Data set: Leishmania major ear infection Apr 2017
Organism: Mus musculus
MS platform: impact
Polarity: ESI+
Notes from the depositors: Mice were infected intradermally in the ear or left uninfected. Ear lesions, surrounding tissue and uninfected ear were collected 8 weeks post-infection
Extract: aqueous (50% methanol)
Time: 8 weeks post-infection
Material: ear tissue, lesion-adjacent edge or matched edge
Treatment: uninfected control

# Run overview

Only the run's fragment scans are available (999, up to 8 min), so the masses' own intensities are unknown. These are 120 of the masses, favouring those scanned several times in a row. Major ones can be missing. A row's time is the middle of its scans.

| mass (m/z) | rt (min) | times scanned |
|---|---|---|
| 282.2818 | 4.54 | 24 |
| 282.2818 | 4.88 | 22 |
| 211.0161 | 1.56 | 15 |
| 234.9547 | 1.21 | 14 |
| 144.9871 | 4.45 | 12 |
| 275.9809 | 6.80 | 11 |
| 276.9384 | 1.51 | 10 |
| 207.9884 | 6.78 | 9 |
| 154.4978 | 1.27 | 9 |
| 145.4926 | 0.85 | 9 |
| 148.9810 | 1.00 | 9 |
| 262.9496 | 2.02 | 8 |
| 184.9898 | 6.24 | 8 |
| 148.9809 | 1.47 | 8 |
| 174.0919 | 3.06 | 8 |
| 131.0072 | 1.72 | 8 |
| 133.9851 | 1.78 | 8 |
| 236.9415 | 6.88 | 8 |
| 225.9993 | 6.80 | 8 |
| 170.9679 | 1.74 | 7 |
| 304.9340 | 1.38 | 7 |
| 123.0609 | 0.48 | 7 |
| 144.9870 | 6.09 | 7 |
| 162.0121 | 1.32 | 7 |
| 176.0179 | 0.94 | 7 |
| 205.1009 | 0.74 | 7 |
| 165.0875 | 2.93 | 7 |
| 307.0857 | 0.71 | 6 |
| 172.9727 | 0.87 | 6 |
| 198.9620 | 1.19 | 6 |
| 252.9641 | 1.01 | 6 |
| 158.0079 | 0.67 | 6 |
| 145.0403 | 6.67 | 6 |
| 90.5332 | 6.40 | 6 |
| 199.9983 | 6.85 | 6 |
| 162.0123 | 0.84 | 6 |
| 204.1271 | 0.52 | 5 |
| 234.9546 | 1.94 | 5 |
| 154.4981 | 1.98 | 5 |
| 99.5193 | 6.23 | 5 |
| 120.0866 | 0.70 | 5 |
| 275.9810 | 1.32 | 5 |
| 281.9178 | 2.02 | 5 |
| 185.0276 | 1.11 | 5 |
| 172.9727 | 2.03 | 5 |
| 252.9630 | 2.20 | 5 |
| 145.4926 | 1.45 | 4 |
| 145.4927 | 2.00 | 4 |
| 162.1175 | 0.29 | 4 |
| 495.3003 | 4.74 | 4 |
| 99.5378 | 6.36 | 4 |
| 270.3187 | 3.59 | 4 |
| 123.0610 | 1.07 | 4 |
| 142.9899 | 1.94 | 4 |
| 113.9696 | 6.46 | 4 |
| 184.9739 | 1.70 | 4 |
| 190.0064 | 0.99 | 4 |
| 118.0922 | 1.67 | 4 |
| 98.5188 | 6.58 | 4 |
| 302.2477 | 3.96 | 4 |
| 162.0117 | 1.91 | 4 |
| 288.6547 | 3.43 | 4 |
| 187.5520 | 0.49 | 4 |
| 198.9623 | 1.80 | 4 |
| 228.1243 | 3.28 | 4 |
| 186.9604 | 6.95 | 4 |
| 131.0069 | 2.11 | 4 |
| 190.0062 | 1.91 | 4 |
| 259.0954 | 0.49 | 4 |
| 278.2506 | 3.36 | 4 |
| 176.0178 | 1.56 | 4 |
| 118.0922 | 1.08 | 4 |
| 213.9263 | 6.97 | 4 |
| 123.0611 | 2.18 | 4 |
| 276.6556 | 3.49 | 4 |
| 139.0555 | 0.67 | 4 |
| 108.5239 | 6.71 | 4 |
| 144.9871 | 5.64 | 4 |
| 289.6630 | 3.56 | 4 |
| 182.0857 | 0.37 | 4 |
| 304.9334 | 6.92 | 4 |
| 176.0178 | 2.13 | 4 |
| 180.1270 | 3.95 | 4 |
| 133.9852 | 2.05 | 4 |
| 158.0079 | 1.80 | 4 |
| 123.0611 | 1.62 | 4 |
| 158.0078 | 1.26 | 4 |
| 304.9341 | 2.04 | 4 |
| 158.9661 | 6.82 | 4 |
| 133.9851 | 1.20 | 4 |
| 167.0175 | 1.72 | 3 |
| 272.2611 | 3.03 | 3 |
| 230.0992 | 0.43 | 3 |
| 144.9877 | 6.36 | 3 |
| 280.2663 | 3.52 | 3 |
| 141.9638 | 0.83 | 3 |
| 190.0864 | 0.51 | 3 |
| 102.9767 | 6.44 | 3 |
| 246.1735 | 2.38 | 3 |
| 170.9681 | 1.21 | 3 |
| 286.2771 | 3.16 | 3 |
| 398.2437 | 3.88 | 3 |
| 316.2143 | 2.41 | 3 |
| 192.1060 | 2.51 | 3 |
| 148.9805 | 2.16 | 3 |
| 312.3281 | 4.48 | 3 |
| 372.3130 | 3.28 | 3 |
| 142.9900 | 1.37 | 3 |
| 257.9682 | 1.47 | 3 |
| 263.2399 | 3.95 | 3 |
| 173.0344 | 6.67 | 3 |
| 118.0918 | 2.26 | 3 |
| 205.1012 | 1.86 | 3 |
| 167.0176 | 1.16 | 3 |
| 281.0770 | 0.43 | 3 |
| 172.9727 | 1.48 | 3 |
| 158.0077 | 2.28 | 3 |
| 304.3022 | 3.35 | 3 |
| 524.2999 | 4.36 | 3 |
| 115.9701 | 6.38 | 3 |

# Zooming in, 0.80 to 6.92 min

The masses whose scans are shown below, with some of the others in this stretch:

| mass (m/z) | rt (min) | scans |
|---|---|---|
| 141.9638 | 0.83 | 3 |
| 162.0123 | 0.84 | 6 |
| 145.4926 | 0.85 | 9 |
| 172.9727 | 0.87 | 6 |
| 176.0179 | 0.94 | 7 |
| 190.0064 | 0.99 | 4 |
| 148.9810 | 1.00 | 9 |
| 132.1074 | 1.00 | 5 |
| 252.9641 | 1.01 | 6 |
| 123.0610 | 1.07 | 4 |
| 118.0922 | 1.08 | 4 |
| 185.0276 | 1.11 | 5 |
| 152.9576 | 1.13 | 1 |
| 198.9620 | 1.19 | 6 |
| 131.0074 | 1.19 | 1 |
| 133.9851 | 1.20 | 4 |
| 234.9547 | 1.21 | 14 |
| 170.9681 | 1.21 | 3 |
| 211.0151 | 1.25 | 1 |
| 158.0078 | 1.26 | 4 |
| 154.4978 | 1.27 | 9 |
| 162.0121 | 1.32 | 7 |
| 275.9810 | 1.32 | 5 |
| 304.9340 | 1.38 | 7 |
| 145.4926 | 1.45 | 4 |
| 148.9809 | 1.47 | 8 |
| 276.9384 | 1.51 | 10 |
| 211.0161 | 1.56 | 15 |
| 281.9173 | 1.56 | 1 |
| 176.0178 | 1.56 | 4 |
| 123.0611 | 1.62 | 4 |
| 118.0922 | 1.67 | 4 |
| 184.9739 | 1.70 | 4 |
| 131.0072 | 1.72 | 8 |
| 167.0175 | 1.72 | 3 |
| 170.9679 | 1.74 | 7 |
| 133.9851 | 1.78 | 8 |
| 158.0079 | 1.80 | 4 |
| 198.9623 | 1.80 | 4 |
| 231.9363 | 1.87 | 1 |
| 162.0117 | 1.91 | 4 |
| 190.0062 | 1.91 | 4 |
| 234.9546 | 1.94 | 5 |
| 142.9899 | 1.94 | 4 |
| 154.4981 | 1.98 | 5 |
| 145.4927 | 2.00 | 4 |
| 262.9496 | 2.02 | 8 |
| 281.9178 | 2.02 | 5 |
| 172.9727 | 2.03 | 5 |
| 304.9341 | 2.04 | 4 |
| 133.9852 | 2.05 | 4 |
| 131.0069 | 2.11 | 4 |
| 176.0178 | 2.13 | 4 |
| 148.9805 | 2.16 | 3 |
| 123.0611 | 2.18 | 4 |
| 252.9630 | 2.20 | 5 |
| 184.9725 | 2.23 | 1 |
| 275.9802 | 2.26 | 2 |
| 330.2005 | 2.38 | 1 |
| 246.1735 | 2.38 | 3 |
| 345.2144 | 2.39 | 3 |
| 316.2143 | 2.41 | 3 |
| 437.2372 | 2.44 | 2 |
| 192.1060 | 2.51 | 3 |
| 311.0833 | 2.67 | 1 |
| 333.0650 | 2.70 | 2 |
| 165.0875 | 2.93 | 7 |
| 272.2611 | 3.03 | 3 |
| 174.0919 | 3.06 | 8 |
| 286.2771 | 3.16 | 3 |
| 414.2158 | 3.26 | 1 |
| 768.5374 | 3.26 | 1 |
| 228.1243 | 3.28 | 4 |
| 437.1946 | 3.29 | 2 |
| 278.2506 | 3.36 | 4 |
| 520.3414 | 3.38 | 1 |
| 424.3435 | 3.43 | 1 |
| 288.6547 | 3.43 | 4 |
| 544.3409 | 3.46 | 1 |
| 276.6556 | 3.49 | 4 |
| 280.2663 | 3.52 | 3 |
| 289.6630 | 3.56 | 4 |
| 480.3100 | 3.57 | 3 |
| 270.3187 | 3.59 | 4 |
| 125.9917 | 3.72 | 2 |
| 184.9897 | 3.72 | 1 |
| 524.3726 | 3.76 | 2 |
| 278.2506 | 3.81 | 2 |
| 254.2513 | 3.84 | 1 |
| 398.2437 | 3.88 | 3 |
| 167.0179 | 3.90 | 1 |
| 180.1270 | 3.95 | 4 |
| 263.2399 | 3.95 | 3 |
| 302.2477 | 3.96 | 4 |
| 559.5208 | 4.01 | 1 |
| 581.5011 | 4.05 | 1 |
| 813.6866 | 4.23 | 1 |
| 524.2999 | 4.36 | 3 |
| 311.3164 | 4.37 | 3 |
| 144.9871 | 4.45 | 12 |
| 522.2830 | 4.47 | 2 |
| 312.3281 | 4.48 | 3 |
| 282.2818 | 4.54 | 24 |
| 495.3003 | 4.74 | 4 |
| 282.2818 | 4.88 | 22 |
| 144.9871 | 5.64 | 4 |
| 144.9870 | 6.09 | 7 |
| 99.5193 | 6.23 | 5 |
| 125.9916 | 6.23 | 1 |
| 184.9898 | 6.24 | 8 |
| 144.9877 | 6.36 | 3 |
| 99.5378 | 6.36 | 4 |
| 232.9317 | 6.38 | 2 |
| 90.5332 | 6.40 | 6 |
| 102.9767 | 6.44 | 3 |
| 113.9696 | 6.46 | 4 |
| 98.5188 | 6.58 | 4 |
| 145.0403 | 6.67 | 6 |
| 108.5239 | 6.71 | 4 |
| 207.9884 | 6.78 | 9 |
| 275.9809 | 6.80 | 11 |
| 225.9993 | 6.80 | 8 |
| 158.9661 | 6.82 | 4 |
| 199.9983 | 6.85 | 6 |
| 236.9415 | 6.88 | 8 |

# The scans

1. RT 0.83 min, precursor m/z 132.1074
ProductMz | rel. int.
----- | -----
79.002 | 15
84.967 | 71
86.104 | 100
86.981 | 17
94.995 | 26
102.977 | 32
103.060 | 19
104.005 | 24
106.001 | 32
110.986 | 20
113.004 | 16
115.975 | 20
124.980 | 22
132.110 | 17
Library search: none. Formula: undetermined. Neutral losses: CH2O2 to 86.104.

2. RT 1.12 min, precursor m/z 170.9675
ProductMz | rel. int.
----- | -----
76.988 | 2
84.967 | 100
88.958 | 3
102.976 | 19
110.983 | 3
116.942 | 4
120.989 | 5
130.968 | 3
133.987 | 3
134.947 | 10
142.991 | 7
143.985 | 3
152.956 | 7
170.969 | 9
Reads as inorganic or metal-containing ion.

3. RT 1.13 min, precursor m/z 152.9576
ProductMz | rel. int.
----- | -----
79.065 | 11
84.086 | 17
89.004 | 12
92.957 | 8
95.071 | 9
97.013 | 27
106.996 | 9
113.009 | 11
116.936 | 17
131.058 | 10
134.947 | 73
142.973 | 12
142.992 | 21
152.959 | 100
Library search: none. Formula: undetermined. Neutral losses: H2O to 134.947, 2 H2O to 116.936.

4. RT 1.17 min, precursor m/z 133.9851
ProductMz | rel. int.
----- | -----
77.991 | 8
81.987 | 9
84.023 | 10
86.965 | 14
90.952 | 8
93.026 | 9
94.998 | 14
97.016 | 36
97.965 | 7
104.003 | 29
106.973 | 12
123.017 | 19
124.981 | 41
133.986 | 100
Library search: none. Formula: undetermined. Neutral losses: 2 H2O to 97.965.

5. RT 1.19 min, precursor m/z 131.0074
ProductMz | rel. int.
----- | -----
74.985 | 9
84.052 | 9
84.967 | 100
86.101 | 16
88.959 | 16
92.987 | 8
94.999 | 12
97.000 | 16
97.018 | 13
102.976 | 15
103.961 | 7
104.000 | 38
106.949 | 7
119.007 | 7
Reads as inorganic or metal-containing ion. A better scan would help confirm this.

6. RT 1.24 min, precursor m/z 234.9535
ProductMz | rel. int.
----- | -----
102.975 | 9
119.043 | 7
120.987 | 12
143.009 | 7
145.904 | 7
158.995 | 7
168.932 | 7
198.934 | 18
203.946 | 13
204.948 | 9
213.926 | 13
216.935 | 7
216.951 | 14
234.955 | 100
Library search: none. Formula: undetermined. Neutral losses: 2 H2O to 198.934.

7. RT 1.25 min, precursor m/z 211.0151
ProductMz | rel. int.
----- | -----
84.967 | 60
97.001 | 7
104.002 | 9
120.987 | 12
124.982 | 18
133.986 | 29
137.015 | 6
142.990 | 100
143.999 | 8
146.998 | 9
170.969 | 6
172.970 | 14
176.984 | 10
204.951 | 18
Reads as inorganic or metal-containing ion.

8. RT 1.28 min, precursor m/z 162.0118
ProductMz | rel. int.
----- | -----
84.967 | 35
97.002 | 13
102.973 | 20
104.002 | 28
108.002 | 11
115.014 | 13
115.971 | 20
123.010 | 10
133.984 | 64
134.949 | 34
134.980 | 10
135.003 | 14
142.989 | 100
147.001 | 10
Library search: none. Formula: undetermined. Neutral losses: HCN to 135.003, C2H6O to 115.971.

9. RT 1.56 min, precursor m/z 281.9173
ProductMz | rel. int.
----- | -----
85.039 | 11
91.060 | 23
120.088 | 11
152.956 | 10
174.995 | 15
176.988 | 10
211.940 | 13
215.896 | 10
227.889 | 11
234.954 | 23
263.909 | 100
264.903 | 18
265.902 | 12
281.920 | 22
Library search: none. Formula: undetermined. Neutral losses: H2O to 263.909.

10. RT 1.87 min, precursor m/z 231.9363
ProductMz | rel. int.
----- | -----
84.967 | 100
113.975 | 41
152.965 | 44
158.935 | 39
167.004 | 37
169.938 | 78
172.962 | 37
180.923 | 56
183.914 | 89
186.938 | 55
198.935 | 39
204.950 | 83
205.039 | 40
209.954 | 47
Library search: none. Formula: undetermined.

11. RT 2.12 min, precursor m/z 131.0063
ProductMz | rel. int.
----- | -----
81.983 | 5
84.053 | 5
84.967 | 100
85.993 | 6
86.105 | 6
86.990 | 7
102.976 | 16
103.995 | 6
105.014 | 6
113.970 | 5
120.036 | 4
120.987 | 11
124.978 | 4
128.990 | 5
Reads as inorganic or metal-containing ion. A better scan would help confirm this.

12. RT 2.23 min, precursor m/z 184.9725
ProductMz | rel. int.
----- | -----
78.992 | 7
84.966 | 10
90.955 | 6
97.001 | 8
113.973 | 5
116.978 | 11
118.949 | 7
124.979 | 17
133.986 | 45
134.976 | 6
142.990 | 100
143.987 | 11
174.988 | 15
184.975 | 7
Reads as inorganic or metal-containing ion.

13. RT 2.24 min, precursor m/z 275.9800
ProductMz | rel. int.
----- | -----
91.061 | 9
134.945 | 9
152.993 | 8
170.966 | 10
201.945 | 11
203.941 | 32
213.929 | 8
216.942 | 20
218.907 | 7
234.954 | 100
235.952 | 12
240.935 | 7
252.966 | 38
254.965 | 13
Reads as inorganic or metal-containing ion. A better scan would help confirm this.

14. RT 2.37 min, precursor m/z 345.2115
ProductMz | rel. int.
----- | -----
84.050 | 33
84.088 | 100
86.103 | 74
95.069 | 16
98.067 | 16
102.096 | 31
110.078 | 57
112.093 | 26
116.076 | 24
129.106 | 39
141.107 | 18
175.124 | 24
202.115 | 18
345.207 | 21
Tentative composition C15H29N4O5+. The call may need more than this one scan. Much of the strong signal is not assigned to this ion.

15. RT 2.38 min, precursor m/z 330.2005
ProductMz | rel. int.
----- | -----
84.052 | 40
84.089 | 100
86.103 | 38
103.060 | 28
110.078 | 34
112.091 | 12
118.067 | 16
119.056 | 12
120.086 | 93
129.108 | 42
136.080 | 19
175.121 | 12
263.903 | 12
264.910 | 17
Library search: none. Formula: undetermined.

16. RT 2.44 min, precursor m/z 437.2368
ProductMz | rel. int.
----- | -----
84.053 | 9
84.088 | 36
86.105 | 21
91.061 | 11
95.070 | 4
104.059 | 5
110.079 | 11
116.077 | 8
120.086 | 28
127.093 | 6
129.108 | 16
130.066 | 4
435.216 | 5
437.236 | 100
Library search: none. Formula: undetermined.

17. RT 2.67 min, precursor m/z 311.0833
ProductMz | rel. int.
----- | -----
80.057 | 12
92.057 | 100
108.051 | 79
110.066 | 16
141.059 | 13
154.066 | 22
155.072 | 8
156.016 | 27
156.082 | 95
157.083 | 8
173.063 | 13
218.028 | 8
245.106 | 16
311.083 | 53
Likely Sulfadimethoxine, COc1cc(NS(=O)(=O)c2ccc(N)cc2)nc(OC)n1 (C12H14N4O4S, [M+H]+).

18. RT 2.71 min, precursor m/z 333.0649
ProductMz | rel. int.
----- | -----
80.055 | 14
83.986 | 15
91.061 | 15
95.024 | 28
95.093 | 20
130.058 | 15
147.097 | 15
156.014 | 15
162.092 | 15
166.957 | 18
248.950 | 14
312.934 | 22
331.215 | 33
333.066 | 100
Elutes with scan 17, and together they fit one molecule, C12H14N4O4S, as [M+H]+ there and [M+Na]+ here. So this ion is probably C12H14N4NaO4S+.

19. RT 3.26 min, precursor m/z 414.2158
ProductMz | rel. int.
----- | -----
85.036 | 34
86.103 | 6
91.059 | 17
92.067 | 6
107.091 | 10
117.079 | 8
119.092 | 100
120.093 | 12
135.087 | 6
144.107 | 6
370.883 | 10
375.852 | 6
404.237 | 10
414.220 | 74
Tentative composition C21H33KN3O3+. Another ion of the same compound would help confirm this. Much of the strong signal is not assigned to this ion.

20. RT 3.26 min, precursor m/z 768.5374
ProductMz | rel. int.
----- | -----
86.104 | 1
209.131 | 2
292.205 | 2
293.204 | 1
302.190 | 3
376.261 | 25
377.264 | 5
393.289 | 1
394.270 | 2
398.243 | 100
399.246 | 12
C42H70N7O6+; most likely C21H33N3O3 as [2M+NH4]+. No structure assigned. Another ion of the same compound would help confirm this.
Peaks:
  376.261 C21H34N3O3+

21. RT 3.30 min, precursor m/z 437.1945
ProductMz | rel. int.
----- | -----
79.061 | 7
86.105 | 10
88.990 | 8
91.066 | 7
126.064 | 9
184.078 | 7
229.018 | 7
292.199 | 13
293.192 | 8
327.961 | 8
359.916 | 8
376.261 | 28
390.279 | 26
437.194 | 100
Tentative composition C24H30NaO6+. Another ion of the same compound would help confirm this.

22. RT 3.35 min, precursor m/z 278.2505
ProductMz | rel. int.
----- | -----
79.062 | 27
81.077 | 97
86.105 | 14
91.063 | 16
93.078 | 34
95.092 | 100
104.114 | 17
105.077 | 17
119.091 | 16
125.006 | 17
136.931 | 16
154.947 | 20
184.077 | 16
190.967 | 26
Tentative composition C18H32NO+. A better scan would help confirm this. Much of the strong signal is not assigned to this ion.

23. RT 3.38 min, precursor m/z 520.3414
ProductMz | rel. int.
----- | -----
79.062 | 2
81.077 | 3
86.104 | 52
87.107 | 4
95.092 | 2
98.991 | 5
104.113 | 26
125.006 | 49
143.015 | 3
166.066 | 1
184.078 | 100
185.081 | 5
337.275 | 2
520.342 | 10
Tentative composition C26H51NO7P+. The call may need more than this one scan. Much of the strong signal is not assigned to this ion.

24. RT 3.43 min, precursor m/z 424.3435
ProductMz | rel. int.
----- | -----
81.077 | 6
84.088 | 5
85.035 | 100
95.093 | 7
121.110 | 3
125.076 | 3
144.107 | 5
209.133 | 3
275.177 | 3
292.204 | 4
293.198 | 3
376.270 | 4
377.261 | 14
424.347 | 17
Ion formula C25H46NO4+; adduct and structure open. A better scan would help confirm this. Much of the strong signal is not assigned to this ion.

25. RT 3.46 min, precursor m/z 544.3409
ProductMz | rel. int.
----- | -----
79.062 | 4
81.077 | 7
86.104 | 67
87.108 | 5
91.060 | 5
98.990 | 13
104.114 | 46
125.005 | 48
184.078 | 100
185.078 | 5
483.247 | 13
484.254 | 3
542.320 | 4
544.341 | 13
C28H51NO7P+; most likely C28H50NO7P as [M+H]+. No structure assigned. Much of the strong signal is not assigned to this ion.

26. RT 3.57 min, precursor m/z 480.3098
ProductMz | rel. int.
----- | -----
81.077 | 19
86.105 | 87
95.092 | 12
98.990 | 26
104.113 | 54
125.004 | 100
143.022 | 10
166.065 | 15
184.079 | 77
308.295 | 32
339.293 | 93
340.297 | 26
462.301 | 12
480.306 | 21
Ion formula C23H47NO7P+; adduct and structure open.

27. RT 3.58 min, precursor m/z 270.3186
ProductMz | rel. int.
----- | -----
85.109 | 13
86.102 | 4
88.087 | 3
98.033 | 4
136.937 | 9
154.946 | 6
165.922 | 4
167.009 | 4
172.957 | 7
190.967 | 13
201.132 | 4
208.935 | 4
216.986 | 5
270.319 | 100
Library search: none. Formula: undetermined.

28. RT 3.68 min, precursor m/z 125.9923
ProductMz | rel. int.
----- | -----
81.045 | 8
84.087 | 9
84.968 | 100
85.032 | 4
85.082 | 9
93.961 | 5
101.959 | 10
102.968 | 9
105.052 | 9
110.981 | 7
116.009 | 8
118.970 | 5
Reads as inorganic or metal-containing ion. A better scan would help confirm this.

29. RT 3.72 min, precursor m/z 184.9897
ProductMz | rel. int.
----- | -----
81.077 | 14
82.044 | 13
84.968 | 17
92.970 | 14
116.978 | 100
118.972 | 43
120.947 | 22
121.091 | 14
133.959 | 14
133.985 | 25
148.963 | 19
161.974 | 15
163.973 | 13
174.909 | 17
Reads as inorganic or metal-containing ion. A better scan would help confirm this.

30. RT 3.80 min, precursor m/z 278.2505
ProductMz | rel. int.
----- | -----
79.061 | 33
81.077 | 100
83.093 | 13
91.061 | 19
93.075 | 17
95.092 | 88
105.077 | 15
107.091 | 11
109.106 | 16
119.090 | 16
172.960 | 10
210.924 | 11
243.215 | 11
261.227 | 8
Tentative composition C18H32NO+. A better scan would help confirm this. Much of the strong signal is not assigned to this ion.

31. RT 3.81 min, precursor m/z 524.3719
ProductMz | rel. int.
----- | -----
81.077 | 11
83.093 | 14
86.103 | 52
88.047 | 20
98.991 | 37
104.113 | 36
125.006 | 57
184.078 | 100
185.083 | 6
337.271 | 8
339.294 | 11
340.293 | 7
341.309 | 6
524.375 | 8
Ion formula C26H55NO7P+; adduct and structure open. Much of the strong signal is not assigned to this ion.

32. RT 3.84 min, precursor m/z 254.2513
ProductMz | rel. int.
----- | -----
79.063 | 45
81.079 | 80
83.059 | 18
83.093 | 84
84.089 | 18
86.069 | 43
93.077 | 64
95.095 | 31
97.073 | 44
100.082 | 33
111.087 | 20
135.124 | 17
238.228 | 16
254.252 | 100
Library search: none. Formula: undetermined.

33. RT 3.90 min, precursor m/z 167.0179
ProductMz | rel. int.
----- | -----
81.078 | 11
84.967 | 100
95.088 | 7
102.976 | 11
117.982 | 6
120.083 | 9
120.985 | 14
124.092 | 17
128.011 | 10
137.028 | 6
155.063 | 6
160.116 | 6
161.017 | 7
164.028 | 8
Reads as inorganic or metal-containing ion. A better scan would help confirm this.

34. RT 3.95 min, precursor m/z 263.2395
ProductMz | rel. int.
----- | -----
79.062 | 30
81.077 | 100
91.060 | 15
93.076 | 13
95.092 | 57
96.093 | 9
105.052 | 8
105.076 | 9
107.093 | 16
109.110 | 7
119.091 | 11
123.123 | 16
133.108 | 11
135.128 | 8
Ion formula C18H31O+; adduct and structure open. A better scan would help confirm this. Much of the strong signal is not assigned to this ion.

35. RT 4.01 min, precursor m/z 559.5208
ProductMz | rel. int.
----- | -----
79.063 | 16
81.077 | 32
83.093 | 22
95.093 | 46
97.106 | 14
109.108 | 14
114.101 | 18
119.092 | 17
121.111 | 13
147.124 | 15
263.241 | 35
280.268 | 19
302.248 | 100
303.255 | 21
Tentative composition C36H67N2O2+. Another ion of the same compound would help confirm this. Much of the strong signal is not assigned to this ion.

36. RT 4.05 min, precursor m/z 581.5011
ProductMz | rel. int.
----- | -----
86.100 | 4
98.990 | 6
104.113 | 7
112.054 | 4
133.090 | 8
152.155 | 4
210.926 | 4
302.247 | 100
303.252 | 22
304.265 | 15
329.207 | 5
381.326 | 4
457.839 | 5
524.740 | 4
Ion formula C36H66N2NaO2+; adduct and structure open. A better scan would help confirm this.
Peaks:
  381.326 C24H42N2Na+

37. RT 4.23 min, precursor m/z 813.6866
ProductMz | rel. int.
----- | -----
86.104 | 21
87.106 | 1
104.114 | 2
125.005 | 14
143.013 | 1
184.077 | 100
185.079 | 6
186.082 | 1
Likely the lipid SM 42:2;O2 (C47H93N2O6P, [M+H]+). A better scan would help confirm this.
Peaks:
  184.077 C12H10NO+

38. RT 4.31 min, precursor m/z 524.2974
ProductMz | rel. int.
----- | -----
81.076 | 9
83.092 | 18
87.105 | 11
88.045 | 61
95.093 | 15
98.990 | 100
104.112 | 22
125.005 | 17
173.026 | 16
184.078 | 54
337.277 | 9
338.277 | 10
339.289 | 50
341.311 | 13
Ion formula C24H47NO9P+; adduct and structure open. Class: Glycerophospholipids.
Peaks:
  184.078 C12H10NO+
  337.277 C21H37O3+
  339.289 C21H39O3+

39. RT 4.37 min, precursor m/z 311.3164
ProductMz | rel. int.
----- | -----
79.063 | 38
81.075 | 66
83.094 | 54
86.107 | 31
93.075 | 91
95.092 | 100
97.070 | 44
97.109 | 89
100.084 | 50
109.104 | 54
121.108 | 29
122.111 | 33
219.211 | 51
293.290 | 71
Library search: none. Formula: undetermined.

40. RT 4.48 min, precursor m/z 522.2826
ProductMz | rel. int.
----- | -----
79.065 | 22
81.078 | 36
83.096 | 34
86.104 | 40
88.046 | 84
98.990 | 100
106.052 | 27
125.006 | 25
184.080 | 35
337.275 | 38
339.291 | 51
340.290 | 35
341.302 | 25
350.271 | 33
Tentative composition C24H45NO9P+. A better scan would help confirm this. Much of the strong signal is not assigned to this ion.

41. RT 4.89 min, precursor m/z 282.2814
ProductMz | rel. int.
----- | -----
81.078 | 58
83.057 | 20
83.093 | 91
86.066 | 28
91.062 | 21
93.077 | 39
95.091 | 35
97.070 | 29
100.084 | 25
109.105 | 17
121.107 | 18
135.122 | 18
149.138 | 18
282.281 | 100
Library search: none. Formula: undetermined.

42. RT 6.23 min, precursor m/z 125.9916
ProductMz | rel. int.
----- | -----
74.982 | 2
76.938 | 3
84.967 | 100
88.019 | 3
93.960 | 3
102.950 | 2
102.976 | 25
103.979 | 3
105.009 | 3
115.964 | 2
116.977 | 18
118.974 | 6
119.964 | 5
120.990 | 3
Reads as inorganic or metal-containing ion.

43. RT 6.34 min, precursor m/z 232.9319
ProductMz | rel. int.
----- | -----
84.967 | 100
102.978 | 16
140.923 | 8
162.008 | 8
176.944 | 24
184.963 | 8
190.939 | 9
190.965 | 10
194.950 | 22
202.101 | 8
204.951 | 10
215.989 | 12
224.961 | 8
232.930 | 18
Reads as inorganic or metal-containing ion. A better scan would help confirm this.

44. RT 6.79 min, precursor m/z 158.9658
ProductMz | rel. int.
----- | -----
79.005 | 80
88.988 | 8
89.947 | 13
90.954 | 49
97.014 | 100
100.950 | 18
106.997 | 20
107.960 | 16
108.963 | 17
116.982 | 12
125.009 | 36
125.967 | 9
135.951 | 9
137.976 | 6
Reads as salt cluster ion.

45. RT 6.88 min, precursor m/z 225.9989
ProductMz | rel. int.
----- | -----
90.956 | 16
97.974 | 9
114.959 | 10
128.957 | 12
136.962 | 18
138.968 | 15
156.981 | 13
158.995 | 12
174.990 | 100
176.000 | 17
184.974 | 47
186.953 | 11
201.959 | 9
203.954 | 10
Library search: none. Formula candidates: C9H8NO2S2+, score 0.49.

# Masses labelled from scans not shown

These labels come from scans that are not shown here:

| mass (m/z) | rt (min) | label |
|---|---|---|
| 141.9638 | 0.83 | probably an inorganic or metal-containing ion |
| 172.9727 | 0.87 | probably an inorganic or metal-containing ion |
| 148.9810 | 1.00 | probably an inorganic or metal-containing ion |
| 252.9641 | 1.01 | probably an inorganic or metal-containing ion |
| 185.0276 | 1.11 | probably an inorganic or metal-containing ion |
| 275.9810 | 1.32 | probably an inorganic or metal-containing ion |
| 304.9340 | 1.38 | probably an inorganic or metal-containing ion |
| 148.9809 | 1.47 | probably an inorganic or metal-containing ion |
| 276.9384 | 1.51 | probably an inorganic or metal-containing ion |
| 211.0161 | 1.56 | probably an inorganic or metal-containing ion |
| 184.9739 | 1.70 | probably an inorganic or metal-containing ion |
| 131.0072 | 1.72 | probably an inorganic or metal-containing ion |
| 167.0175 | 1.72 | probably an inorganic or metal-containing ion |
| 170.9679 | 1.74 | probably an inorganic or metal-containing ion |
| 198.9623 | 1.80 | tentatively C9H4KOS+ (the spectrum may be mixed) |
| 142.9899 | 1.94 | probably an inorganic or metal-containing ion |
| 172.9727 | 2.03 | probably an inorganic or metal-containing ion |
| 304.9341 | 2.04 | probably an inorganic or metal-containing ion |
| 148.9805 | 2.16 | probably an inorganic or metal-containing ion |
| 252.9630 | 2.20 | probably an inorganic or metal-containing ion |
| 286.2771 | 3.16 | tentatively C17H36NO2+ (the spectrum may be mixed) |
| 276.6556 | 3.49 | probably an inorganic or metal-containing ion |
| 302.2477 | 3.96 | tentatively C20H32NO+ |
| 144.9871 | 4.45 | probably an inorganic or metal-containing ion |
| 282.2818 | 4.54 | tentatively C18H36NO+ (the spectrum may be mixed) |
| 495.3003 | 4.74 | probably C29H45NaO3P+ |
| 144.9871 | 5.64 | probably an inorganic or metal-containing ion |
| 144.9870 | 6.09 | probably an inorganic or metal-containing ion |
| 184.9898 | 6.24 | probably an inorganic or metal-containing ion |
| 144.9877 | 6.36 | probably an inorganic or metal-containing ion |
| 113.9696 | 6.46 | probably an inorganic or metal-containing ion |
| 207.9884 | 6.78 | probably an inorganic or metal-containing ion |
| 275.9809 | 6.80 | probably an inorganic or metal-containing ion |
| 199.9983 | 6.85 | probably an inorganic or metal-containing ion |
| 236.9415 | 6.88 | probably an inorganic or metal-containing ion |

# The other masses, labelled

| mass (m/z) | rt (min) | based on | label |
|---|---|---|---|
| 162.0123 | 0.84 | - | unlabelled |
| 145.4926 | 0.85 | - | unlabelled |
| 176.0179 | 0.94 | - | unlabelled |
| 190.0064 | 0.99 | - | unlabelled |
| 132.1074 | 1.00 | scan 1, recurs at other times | unlabelled (perhaps background, or a peak's tail) |
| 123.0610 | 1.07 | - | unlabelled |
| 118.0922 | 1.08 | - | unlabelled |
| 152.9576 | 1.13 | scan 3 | unlabelled |
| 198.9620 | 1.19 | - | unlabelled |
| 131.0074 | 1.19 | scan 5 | probably an inorganic or metal-containing ion |
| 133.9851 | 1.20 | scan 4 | unlabelled |
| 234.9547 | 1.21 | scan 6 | unlabelled |
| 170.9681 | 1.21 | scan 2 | probably an inorganic or metal-containing ion |
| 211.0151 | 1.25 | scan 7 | probably an inorganic or metal-containing ion |
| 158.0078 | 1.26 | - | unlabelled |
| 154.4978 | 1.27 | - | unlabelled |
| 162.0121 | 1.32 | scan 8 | unlabelled |
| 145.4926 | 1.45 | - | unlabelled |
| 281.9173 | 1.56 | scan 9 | unlabelled |
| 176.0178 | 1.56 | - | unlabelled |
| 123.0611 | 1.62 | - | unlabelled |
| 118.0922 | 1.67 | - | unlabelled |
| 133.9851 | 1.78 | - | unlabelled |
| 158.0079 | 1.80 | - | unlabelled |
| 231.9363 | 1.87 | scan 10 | unlabelled |
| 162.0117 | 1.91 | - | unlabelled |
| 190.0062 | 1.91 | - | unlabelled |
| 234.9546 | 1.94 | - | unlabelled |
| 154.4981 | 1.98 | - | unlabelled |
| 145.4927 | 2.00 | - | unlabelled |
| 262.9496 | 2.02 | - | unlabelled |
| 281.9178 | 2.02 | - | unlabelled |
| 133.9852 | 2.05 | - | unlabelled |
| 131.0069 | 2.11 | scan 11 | probably an inorganic or metal-containing ion |
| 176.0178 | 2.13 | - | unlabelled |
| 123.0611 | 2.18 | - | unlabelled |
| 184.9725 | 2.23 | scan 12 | probably an inorganic or metal-containing ion |
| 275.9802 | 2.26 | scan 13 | probably an inorganic or metal-containing ion |
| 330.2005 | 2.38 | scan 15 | unlabelled |
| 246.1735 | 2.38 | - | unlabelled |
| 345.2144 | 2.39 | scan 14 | tentatively C15H29N4O5+ (the spectrum may be mixed) |
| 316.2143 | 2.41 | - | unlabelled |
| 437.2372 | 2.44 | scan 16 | unlabelled |
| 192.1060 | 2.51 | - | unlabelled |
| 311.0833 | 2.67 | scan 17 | likely Sulfadimethoxine, C12H14N4O4S [M+H]+, often an added standard |
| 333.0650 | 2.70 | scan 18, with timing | probably [M+Na]+ of the molecule that gives 311.0833 (likely Sulfadimethoxine), often an added standard |
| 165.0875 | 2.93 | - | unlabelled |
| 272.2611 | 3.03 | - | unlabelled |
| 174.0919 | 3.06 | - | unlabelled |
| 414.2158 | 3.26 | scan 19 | tentatively C21H33KN3O3+ (the spectrum may be mixed) |
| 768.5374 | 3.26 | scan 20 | probably C21H33N3O3 [2M+NH4]+ |
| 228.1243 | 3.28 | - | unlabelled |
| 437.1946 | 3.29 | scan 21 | tentatively C24H30NaO6+ |
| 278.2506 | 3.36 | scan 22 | tentatively C18H32NO+ (the spectrum may be mixed) |
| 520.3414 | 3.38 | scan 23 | tentatively C26H51NO7P+ (the spectrum may be mixed) |
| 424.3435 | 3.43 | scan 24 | probably C25H46NO4+ (the spectrum may be mixed) |
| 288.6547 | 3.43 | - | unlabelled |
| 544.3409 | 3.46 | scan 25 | probably C28H50NO7P [M+H]+ (the spectrum may be mixed) |
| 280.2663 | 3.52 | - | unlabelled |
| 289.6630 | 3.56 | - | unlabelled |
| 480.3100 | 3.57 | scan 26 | probably C23H47NO7P+ |
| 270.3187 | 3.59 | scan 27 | unlabelled |
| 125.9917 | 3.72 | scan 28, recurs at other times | probably an inorganic or metal-containing ion (perhaps background, or a peak's tail) |
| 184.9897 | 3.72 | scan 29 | probably an inorganic or metal-containing ion |
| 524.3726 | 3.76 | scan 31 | probably C26H55NO7P+ (the spectrum may be mixed) |
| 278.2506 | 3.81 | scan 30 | tentatively C18H32NO+ (the spectrum may be mixed) |
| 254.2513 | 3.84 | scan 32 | unlabelled |
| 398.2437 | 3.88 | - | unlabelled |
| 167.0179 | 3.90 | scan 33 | probably an inorganic or metal-containing ion |
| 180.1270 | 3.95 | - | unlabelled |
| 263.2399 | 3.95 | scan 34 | probably C18H31O+ (the spectrum may be mixed) |
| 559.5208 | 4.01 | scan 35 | tentatively C36H67N2O2+ (the spectrum may be mixed) |
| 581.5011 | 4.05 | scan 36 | probably C36H66N2NaO2+ |
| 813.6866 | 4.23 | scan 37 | likely SM 42:2;O2, C47H93N2O6P [M+H]+ |
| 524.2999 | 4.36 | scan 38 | C24H47NO9P+ |
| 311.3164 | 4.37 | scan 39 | unlabelled |
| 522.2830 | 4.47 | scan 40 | tentatively C24H45NO9P+ (the spectrum may be mixed) |
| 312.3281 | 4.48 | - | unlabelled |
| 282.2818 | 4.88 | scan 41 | unlabelled |
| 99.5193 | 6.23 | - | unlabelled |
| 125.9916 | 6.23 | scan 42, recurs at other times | probably an inorganic or metal-containing ion (perhaps background, or a peak's tail) |
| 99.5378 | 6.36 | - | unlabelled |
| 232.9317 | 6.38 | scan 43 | probably an inorganic or metal-containing ion |
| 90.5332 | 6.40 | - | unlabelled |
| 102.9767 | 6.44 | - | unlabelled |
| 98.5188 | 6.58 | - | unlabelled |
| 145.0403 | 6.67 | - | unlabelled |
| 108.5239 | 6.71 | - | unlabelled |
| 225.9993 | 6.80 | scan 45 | unlabelled |
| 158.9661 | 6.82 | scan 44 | probably a salt cluster ion |

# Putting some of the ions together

- At 2.67 min, 2 masses probably come from one molecule, likely Sulfadimethoxine (C12H14N4O4S), often an added standard: 311.0833 [M+H]+ and 333.0650 [M+Na]+.